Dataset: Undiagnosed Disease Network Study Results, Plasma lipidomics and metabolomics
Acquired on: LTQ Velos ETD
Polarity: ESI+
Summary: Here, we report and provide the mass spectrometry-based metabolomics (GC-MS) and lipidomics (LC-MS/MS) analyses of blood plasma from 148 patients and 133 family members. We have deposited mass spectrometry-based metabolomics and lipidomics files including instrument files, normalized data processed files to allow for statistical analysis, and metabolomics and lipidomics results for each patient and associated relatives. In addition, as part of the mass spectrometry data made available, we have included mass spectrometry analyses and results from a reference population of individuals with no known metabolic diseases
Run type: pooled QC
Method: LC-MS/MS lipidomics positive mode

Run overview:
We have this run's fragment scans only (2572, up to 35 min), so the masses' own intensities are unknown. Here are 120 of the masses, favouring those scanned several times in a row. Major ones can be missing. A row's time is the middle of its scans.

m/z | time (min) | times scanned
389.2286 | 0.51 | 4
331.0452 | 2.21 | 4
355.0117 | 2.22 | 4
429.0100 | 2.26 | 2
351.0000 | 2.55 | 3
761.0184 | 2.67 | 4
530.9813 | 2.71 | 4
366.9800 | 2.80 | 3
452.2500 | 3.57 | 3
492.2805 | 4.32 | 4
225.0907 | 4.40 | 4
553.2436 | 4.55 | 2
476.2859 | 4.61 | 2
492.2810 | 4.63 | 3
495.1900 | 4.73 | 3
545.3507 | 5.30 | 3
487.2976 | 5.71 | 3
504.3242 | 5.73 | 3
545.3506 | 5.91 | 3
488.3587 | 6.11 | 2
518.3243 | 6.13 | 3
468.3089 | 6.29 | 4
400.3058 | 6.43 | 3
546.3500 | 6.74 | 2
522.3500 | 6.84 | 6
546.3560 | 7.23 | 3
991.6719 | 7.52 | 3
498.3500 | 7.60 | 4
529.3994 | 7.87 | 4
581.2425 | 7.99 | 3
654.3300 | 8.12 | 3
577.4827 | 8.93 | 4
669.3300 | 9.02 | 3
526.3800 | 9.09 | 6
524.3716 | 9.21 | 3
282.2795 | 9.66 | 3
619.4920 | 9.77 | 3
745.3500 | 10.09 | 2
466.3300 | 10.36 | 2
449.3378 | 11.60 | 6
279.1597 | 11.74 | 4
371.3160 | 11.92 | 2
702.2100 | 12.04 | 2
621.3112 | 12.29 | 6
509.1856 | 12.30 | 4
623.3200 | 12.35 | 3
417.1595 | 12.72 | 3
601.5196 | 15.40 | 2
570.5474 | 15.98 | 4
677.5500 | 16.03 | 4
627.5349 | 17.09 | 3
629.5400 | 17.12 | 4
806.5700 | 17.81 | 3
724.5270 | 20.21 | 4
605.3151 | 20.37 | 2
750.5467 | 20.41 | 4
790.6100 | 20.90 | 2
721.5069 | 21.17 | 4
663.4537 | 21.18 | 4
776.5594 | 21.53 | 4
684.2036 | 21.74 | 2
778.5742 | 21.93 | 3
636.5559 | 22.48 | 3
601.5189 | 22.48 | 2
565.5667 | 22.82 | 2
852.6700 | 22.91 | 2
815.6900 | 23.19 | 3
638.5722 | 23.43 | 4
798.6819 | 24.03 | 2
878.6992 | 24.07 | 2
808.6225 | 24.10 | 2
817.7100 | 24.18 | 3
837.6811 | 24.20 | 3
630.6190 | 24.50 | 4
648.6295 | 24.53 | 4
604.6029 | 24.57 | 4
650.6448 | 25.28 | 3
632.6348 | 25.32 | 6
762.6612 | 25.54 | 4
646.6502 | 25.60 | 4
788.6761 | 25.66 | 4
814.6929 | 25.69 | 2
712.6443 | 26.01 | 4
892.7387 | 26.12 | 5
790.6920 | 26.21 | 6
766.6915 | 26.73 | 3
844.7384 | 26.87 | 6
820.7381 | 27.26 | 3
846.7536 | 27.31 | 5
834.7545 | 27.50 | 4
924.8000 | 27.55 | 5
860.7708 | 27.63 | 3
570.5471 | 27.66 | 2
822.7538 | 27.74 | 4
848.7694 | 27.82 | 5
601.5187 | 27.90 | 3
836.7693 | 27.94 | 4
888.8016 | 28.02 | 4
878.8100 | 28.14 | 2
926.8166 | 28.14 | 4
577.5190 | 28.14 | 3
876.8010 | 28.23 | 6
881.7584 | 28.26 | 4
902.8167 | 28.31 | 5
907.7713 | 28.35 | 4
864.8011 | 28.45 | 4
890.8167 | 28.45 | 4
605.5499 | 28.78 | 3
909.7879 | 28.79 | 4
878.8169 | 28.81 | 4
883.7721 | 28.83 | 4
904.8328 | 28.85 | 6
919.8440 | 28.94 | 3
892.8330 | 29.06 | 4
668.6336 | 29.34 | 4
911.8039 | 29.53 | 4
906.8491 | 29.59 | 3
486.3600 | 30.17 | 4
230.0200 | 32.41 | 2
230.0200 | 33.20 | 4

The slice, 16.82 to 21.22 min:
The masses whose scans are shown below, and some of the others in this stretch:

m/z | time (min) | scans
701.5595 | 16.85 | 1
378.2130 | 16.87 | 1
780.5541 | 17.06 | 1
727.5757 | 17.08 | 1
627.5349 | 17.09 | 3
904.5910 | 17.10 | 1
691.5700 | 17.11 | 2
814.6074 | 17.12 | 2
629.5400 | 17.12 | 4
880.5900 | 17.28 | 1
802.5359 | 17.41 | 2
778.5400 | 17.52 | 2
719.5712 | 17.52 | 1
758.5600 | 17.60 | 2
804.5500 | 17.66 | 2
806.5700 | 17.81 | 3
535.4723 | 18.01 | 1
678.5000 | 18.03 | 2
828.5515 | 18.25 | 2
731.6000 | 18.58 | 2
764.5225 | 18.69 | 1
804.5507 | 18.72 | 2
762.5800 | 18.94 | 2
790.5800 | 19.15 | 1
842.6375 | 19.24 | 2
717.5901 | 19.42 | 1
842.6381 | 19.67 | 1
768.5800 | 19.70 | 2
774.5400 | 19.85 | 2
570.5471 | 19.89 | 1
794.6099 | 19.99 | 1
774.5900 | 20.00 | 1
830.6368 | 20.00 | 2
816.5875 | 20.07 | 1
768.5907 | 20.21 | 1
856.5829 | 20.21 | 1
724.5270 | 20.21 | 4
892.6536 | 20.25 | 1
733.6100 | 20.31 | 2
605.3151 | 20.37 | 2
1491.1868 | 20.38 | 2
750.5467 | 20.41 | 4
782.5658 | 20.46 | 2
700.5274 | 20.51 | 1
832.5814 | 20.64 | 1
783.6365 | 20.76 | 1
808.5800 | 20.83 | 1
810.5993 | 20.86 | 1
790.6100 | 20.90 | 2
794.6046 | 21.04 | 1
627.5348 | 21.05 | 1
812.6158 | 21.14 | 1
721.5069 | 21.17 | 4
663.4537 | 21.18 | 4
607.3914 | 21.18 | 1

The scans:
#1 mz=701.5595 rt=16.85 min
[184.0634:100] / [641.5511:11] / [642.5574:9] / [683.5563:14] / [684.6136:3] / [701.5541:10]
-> Tentative composition C39H78N2O6P+. Confidence 0.72.
Assigned peaks: 184.0634: C11H8N2O+•; 642.5574: C38H77NO4P+ (loss of CHNO2); 701.5541: precursor

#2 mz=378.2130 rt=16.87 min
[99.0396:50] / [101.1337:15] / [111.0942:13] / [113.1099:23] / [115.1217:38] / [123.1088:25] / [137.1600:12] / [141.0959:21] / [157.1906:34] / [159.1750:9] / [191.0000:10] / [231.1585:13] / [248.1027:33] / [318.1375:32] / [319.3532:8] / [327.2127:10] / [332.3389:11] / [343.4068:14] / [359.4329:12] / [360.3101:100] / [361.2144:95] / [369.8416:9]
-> Small ions: 159.1750 C10H23O+.

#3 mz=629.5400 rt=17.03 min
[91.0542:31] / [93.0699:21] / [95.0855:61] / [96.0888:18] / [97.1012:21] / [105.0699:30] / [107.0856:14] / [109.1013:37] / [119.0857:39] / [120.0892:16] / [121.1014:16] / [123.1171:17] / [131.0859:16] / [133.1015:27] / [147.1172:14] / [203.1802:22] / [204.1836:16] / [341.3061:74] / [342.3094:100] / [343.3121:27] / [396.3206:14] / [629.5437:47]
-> Small ions: 147.1172 C11H15+, 133.1015 C10H13+, 131.0859 C10H11+, 123.1171 C9H15+, 121.1014 C9H13+, 119.0857 C9H11+, 109.1013 C8H13+, 107.0856 C8H11+, 105.0699 C8H9+, 97.1012 C7H13+, 95.0855 C7H11+, 93.0699 C7H9+, 91.0542 C7H7+.

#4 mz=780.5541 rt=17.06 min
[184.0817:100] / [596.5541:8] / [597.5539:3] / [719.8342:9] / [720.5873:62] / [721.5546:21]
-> Tentative composition C44H79NO8P+. A better scan would help confirm this.

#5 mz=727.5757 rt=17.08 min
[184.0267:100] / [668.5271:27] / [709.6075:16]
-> Tentative composition C41H80N2O6P+. A better scan would help confirm this.

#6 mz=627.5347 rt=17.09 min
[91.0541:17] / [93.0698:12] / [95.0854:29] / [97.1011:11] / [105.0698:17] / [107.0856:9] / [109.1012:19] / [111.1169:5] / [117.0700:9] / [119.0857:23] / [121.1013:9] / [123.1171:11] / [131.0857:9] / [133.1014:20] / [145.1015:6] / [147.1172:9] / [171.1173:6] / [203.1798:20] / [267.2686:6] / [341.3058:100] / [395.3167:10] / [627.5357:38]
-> Tentative composition C41H71O4+.
Assigned peaks: 91.0541: C7H7+; 93.0698: C7H9+; 95.0854: C7H11+; 97.1011: C7H13+; 105.0698: C8H9+; 107.0856: C8H11+; 109.1012: C8H13+; 111.1169: C8H15+; 117.0700: C9H9+; 119.0857: C9H11+; 121.1013: C9H13+; 123.1171: C9H15+; 131.0857: C10H11+; 133.1014: C10H13+; 145.1015: C11H13+; 147.1172: C11H15+; 171.1173: C13H15+; 203.1798: C15H23+; 267.2686: C18H35O+; 341.3058: C21H41O3+; 395.3167: C24H43O4+; 627.5357: precursor

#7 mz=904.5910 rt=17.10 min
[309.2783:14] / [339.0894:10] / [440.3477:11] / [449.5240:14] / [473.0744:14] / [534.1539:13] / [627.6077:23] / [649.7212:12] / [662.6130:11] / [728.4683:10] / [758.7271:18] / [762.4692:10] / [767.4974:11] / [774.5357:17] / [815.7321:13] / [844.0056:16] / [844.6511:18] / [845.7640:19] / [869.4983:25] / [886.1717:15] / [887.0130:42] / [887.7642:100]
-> Tentative composition C47H87NO13P+. Much of the strong signal is not assigned to this ion.

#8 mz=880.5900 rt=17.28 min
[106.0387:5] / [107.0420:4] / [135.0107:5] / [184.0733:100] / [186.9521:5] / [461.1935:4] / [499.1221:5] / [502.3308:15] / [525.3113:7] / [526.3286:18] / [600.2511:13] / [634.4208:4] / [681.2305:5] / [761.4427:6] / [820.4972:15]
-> Tentative composition C45H87NO13P+. A better scan would help confirm this. Confidence 0.69.
Assigned peaks: 184.0733: C5H15NO4P+; 461.1935: C21H34O9P+; 502.3308: C26H49NO6P+

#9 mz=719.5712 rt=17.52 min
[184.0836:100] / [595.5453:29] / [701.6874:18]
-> Likely formula C39H79N2O7P ([M+H]+, ion C39H80N2O7P+). A better scan would help confirm this. Confidence 0.72.
Assigned peaks: 184.0836: C8H12N2O3+•

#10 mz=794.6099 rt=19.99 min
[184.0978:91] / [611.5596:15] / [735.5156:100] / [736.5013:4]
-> Tentative composition C46H85NO7P+. A better scan would help confirm this.

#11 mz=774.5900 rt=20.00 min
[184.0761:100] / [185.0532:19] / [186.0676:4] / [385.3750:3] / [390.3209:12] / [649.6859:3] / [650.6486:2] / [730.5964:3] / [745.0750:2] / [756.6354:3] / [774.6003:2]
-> Tentative composition C43H83NO8P+.

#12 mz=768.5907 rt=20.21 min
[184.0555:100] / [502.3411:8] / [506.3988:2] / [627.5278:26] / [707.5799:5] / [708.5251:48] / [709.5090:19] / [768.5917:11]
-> Tentative composition C44H83NO7P+. A better scan would help confirm this. Much of the strong signal is not assigned to this ion.

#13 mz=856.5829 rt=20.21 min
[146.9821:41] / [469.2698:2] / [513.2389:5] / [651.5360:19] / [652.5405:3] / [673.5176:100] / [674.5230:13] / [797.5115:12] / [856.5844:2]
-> A weak lead: PC 40:6, C48H84NO8P, [M+Na]+. Confidence 0.61.
Assigned peaks: 146.9821: C2H5NaO4P+; 513.2389: C27H39NaO6P+; 651.5360: C43H71O4+; 797.5115: C45H75NaO8P+ (loss of C3H9N); 856.5844: precursor

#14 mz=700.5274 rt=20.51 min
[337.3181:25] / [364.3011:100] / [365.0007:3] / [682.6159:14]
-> Likely the lipid PE 34:1 (C39H76NO8P, [M+H-H2O]+). A better scan would help confirm this. Confidence 0.73.
Assigned peaks: 364.3011: C26H38N+

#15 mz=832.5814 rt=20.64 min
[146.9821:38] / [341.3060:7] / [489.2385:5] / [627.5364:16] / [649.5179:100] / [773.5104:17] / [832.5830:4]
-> A weak lead: PC 38:4, C46H84NO8P, [M+Na]+. Confidence 0.50.
Assigned peaks: 146.9821: C2H5NaO4P+; 341.3060: C21H41O3+; 489.2385: C25H39NaO6P+; 627.5364: C41H71O4+; 773.5104: C43H75NaO8P+ (loss of C3H9N); 832.5830: precursor

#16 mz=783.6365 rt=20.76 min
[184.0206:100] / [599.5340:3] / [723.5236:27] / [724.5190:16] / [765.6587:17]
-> Tentative composition C45H88N2O6P+. A better scan would help confirm this. Much of the strong signal is not assigned to this ion.

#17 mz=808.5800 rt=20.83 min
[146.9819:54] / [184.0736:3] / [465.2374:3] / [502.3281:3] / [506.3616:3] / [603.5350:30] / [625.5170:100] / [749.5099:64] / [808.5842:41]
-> Tentative composition C44H84NNaO8P+. Confidence 0.64. Likely class: Glycerophospholipids.
Assigned peaks: 146.9819: C2H5NaO4P+; 749.5099: C41H75NaO8P+ (loss of C3H9N); 808.5842: precursor

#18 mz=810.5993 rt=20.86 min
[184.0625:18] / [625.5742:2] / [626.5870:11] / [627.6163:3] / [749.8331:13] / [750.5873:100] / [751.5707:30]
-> The ion is C46H85NO8P+. A better scan would help confirm this.

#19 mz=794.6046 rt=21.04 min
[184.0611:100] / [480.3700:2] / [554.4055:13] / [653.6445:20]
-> A weak lead: PC 38:3, C46H86NO8P, [M+H-H2O]+. Confidence 0.61.
Assigned peaks: 184.0611: C8H10NO4+

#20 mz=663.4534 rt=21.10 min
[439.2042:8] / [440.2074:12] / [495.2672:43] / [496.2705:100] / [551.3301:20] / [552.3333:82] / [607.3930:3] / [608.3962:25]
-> [M+H]+ of C42H63O4P, probably Tris(2,4-di-tert-butylphenyl)phosphate, CC(C)(C)c1ccc(OP(=O)(Oc2ccc(C(C)(C)C)cc2C(C)(C)C)Oc2ccc(C(C)(C)C)cc2C(C)(C)C)c(C(C)(C)C)c1.

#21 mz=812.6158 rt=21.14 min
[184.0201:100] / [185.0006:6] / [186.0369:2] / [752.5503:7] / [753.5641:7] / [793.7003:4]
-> The ion is C46H87NO8P+. A better scan would help confirm this.

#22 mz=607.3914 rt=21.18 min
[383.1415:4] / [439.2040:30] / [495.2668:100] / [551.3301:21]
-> Likely formula C38H55O4P ([M+H]+, ion C38H56O4P+). Confidence 0.88. Likely class: Organic phosphoric acids and derivatives.
Ranked candidates for C38H55O4P [M+H]+: CC(C)(C)c1ccc(OP(=O)(Oc2ccc(C(C)(C)C)cc2C(C)(C)C)Oc2ccc(C(C)(C)C)cc2C(C)(C)C)cc1 (in silico) 16%; (2-tert-butylphenyl) bis(2,4-ditert-butylphenyl) phosphate, CC(C)(C)c1ccc(OP(=O)(Oc2ccccc2C(C)(C)C)Oc2ccc(C(C)(C)C)cc2C(C)(C)C)c(C(C)(C)C)c1 4%; not listed 80%
Assigned peaks: 439.2040: C26H32O4P+; 495.2668: C30H40O4P+; 551.3301: C34H48O4P+ (loss of C4H8)

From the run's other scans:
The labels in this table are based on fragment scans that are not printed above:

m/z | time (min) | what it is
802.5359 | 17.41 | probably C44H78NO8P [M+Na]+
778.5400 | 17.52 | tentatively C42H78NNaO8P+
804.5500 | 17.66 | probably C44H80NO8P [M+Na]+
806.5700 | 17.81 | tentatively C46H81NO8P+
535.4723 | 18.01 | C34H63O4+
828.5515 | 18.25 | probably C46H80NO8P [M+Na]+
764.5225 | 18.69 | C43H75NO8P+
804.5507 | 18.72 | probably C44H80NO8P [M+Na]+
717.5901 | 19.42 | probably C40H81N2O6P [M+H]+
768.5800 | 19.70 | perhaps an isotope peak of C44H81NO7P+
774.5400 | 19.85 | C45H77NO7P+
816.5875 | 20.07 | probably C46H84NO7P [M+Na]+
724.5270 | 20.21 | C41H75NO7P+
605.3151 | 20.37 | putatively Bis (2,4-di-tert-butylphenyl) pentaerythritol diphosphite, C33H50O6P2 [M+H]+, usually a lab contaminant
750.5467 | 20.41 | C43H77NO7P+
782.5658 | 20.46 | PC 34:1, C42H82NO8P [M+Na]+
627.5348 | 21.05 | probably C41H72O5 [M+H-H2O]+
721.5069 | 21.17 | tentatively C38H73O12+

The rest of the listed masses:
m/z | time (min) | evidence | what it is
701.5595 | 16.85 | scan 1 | tentatively C39H78N2O6P+
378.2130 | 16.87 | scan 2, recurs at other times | not assigned (perhaps background, or a peak's tail)
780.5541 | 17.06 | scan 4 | tentatively C44H79NO8P+
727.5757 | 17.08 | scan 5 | tentatively C41H80N2O6P+
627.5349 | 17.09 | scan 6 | tentatively C41H71O4+
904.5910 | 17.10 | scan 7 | tentatively C47H87NO13P+ (the spectrum may be mixed)
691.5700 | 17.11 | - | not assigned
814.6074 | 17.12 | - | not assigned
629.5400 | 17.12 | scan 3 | not assigned
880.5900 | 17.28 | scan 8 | tentatively C45H87NO13P+
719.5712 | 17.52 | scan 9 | probably C39H79N2O7P [M+H]+
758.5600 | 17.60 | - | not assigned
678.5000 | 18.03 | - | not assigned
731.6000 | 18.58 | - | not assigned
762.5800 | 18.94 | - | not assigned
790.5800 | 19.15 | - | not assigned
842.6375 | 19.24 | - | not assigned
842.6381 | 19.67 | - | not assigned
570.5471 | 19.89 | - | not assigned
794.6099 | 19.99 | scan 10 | tentatively C46H85NO7P+
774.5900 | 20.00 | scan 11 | perhaps an isotope peak of C43H83NO8P+
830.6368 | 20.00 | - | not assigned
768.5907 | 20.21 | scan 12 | tentatively C44H83NO7P+ (the spectrum may be mixed)
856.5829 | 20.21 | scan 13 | tentatively PC 40:6, C48H84NO8P [M+Na]+
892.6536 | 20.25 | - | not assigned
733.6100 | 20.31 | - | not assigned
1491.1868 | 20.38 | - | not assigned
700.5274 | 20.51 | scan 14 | likely PE 34:1, C39H76NO8P [M+H-H2O]+
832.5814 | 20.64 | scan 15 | tentatively PC 38:4, C46H84NO8P [M+Na]+
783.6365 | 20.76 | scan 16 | tentatively C45H88N2O6P+ (the spectrum may be mixed)
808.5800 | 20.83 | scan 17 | tentatively C44H84NNaO8P+
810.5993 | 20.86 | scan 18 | probably C46H85NO8P+
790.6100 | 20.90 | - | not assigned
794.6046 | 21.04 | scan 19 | tentatively PC 38:3, C46H86NO8P [M+H-H2O]+
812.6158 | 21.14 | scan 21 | probably C46H87NO8P+
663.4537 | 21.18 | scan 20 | likely Tris(2,4-di-tert-butylphenyl)phosphate, C42H63O4P [M+H]+, usually a lab contaminant
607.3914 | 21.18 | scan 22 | probably C38H55O4P [M+H]+